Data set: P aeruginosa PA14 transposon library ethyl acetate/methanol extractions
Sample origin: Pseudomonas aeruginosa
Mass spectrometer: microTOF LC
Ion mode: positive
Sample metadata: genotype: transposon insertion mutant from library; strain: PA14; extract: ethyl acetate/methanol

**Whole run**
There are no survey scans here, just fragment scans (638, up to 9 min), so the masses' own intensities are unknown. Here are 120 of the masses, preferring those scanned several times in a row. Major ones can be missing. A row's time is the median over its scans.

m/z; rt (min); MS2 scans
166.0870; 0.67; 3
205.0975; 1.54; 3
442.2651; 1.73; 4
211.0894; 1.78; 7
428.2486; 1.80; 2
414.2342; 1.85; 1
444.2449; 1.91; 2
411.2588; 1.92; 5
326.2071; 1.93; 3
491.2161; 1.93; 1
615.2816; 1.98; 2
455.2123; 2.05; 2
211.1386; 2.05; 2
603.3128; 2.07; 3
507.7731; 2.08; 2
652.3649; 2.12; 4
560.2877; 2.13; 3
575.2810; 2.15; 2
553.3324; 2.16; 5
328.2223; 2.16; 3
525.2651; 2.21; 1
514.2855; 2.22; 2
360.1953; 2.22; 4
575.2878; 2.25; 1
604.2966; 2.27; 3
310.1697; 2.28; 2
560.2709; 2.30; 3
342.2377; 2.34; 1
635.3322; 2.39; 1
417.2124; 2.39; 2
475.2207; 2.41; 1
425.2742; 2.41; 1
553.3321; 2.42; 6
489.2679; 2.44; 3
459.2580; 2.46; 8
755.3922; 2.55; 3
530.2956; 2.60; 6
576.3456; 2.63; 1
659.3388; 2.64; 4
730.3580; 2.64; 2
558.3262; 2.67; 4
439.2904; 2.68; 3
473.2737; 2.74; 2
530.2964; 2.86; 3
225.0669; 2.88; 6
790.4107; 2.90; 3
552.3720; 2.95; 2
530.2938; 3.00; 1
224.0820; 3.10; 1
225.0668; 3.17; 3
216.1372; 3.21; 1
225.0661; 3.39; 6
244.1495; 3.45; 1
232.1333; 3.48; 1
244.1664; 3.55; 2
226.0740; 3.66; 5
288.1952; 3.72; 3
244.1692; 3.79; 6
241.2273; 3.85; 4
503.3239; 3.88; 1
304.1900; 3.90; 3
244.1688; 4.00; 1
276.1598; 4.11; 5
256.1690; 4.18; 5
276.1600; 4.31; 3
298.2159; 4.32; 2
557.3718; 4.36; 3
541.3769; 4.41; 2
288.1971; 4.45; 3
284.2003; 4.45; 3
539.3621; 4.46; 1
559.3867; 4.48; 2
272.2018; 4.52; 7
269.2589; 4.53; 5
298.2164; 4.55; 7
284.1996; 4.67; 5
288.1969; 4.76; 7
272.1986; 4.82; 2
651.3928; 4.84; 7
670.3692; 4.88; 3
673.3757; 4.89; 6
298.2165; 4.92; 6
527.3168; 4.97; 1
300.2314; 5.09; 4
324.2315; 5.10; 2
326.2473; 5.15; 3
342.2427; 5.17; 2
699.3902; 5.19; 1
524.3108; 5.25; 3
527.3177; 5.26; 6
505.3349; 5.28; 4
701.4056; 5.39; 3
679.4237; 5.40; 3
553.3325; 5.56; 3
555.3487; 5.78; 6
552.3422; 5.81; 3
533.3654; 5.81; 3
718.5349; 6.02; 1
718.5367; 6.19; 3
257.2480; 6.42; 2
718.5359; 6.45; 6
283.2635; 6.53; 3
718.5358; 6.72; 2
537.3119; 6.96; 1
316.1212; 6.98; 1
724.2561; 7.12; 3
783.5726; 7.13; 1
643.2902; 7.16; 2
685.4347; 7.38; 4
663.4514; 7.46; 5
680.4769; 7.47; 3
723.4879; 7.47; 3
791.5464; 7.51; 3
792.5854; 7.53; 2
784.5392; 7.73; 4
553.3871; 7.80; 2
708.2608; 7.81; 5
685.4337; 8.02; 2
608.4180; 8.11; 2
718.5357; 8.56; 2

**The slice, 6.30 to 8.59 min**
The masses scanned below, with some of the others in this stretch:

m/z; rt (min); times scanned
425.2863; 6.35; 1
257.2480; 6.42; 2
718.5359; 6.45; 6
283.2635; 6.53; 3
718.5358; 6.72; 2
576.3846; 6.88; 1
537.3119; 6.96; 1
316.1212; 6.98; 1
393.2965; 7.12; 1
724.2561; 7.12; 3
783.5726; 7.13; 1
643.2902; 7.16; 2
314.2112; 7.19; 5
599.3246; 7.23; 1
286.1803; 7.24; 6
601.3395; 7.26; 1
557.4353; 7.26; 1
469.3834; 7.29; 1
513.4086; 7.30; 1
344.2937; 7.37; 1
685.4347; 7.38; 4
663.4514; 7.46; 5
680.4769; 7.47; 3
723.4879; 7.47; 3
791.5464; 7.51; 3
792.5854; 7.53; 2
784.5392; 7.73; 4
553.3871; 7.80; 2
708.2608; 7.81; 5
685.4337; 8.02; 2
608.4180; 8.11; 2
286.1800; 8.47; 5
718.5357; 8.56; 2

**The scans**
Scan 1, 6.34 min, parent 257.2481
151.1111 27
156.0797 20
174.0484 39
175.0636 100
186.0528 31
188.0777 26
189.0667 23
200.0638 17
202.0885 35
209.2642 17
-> Tentative composition C16H33O2+. Much of the strong signal is not assigned to this ion.

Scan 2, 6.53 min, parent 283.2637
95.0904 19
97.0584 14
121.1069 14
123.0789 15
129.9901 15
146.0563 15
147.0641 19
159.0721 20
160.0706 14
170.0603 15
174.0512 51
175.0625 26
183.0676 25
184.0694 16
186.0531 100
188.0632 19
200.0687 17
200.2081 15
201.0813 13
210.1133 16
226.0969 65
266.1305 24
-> Tentative composition C18H35O2+. A better scan would help confirm this. Much of the strong signal is not assigned to this ion.

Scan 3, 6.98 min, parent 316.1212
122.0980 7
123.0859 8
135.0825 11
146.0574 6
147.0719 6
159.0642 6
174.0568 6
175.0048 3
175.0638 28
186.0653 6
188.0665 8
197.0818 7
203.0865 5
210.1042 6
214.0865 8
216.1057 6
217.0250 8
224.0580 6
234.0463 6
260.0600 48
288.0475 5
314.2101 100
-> Tentative composition C17H19ClN3O+.

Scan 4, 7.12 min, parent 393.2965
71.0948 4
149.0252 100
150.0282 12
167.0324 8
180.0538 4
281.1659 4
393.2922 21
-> Ion C22H42NaO4+, likely [M+Na]+ of C22H42O4; structure open. Much of the strong signal is not assigned to this ion.

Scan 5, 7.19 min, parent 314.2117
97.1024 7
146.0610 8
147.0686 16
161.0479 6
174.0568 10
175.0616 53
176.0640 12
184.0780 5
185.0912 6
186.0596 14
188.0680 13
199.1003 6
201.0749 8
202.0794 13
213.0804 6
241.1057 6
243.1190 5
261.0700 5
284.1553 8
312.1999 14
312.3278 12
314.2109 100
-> Reads as metal adduct ion. Estimated probability 0.77.

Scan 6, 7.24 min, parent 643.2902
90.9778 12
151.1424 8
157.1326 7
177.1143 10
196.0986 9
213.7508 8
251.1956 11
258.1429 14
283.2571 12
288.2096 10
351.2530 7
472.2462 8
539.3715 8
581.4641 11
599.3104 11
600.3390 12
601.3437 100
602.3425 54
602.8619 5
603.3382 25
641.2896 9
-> Tentative composition C33H50NaO7P2+. Another ion of the same compound would help confirm this. Much of the strong signal is not assigned to this ion.

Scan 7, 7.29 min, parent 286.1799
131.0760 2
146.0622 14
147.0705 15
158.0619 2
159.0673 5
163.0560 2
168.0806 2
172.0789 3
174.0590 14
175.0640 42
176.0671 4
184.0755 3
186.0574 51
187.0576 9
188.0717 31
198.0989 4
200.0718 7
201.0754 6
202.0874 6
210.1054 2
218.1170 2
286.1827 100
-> Ion C18H24NO2+, likely [M+H]+ of C18H23NO2; structure open.

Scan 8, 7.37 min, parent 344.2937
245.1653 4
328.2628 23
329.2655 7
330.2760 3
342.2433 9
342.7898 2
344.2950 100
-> Tentative composition C23H38NO+. A better scan would help confirm this. Estimated probability 0.70.
Peaks:
  344.2950 C23H38NO+ (precursor)
  330.2760 C22H36NO+ (loss of CH2)
  328.2628 C22H34NO+ (loss of CH4)

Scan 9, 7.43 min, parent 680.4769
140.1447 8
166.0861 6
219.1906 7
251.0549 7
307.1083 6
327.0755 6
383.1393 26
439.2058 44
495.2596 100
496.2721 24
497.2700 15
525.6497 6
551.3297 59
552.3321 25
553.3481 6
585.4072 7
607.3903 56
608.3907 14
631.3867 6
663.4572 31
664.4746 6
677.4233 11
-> The ion is C42H67NO4P+. Estimated probability 0.94.
Peaks:
  663.4572 C42H64O4P+ (loss of NH3)
  607.3903 C38H56O4P+ (loss of C4H11N)
  585.4072 C36H58O4P+ (loss of C6H9N)
  553.3481 C34H50O4P+ (loss of C8H17N)
  551.3297 C34H48O4P+ (loss of C8H19N)
  439.2058 C26H32O4P+
  383.1393 C22H24O4P+
  327.0755 C18H16O4P+

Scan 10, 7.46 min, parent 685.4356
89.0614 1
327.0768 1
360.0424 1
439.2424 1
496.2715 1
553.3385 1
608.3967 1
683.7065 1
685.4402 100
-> Tentative composition C42H63NaO4P+. Another ion of the same compound would help confirm this. Estimated probability 0.87.
Peaks:
  685.4402 C42H63NaO4P+ (precursor)
  439.2424 C27H36O3P+

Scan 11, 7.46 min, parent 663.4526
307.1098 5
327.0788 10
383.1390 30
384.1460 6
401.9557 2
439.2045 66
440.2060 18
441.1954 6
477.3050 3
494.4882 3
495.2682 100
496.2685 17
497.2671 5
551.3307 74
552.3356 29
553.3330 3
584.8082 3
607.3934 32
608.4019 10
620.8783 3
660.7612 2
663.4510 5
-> Likely Tris(2,4-di-tert-butylphenyl)phosphate, CC(C)(C)c1ccc(OP(=O)(Oc2ccc(C(C)(C)C)cc2C(C)(C)C)Oc2ccc(C(C)(C)C)cc2C(C)(C)C)c(C(C)(C)C)c1 (C42H63O4P, [M+H]+). Estimated probability 0.83.
Chance of each structure for C42H63O4P [M+H]+:
  Tris(2,4-di-tert-butylphenyl)phosphate, CC(C)(C)c1ccc(OP(=O)(Oc2ccc(C(C)(C)C)cc2C(C)(C)C)Oc2ccc(C(C)(C)C)cc2C(C)(C)C)c(C(C)(C)C)c1 (0.83)
  none of these (0.17)
Peaks:
  663.4510 C42H64O4P+ (precursor)
  607.3934 C38H56O4P+ (loss of C4H8)
  551.3307 C34H48O4P+ (loss of C8H16)
  495.2682 C30H40O4P+ (loss of C12H24)
  439.2045 C26H32O4P+
  383.1390 C22H24O4P+

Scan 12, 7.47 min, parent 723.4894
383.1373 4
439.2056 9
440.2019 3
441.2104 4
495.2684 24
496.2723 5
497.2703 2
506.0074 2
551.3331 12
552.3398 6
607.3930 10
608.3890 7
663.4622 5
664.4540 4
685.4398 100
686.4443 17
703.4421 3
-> Tentative composition C39H73NaO8P+. Another ion of the same compound would help confirm this. Much of the strong signal is not assigned to this ion.

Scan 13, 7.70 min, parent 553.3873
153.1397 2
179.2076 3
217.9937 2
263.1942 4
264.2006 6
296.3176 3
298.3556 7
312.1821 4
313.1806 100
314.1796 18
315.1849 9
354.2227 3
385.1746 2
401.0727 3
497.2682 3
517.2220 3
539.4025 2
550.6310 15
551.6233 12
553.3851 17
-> Tentative composition C30H58NaO5S+. Another ion of the same compound would help confirm this. Estimated probability 0.73.

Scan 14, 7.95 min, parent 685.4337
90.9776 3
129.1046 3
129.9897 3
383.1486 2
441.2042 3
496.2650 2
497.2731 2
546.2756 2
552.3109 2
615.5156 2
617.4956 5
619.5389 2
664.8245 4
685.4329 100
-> Tentative composition C42H63NaO4P+. Another ion of the same compound would help confirm this.

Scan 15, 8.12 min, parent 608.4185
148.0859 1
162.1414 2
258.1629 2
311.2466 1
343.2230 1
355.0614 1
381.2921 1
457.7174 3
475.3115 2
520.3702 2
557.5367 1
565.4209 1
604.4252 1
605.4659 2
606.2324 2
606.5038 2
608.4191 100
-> Tentative composition C36H60NNaO3P+. Another ion of the same compound would help confirm this.

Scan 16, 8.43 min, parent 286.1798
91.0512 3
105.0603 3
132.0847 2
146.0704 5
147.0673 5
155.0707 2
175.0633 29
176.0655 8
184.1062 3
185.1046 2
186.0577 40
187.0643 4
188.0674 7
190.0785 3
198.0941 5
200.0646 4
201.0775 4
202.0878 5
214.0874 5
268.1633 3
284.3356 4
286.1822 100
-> Tentative composition C18H24NO2+.

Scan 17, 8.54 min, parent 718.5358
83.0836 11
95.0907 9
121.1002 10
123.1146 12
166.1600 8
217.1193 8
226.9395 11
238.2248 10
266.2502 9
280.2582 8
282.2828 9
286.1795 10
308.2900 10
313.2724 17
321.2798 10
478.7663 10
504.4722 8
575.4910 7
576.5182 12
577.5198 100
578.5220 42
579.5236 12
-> Ion C39H77NO8P+, likely [M+H]+ of C39H76NO8P; structure open. Estimated probability 0.94. Likely class: Glycerophospholipids.
Peaks:
  577.5198 C37H69O4+ (loss of C2H8NO4P)
  321.2798 C21H37O2+
  313.2724 C19H37O3+
  266.2502 C17H32NO+
  166.1600 C11H20N+
  121.1002 C9H13+
  83.0836 C6H11+

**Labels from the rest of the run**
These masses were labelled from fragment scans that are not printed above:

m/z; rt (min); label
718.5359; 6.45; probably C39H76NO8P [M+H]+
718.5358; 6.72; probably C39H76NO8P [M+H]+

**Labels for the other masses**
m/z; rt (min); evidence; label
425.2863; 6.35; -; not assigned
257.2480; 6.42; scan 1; tentatively C16H33O2+ (the spectrum may be mixed)
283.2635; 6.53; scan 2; tentatively C18H35O2+ (the spectrum may be mixed)
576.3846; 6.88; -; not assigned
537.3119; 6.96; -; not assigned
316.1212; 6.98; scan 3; tentatively C17H19ClN3O+
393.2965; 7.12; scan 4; probably C22H42O4 [M+Na]+ (the spectrum may be mixed)
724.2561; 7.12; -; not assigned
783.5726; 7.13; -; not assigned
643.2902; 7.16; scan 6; tentatively C33H50NaO7P2+ (the spectrum may be mixed)
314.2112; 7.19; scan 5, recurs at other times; probably a metal adduct ion (perhaps background, or a peak's tail)
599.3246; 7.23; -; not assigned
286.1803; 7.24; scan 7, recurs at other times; probably C18H23NO2 [M+H]+ (perhaps background, or a peak's tail)
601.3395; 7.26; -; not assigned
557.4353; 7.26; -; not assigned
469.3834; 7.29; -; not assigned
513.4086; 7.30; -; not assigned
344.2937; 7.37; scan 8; tentatively C23H38NO+
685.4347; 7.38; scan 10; tentatively C42H63NaO4P+
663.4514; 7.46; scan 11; likely Tris(2,4-di-tert-butylphenyl)phosphate, C42H63O4P [M+H]+, usually a lab contaminant
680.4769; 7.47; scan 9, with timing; probably [M+NH4]+ of the molecule that gives 663.4514 (likely Tris(2,4-di-tert-butylphenyl)phosphate), usually a lab contaminant
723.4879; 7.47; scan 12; tentatively C39H73NaO8P+ (the spectrum may be mixed)
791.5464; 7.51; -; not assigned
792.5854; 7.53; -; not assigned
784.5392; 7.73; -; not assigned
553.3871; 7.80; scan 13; tentatively C30H58NaO5S+
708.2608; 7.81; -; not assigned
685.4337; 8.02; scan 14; tentatively C42H63NaO4P+
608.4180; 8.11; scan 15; tentatively C36H60NNaO3P+
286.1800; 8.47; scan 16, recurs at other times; tentatively C18H24NO2+ (perhaps background, or a peak's tail)
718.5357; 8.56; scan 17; probably C39H76NO8P [M+H]+

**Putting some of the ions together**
- At 7.46 min, 2 masses probably come from one molecule, likely Tris(2,4-di-tert-butylphenyl)phosphate (C42H63O4P), usually a lab contaminant: 663.4514 [M+H]+ and 680.4769 [M+NH4]+.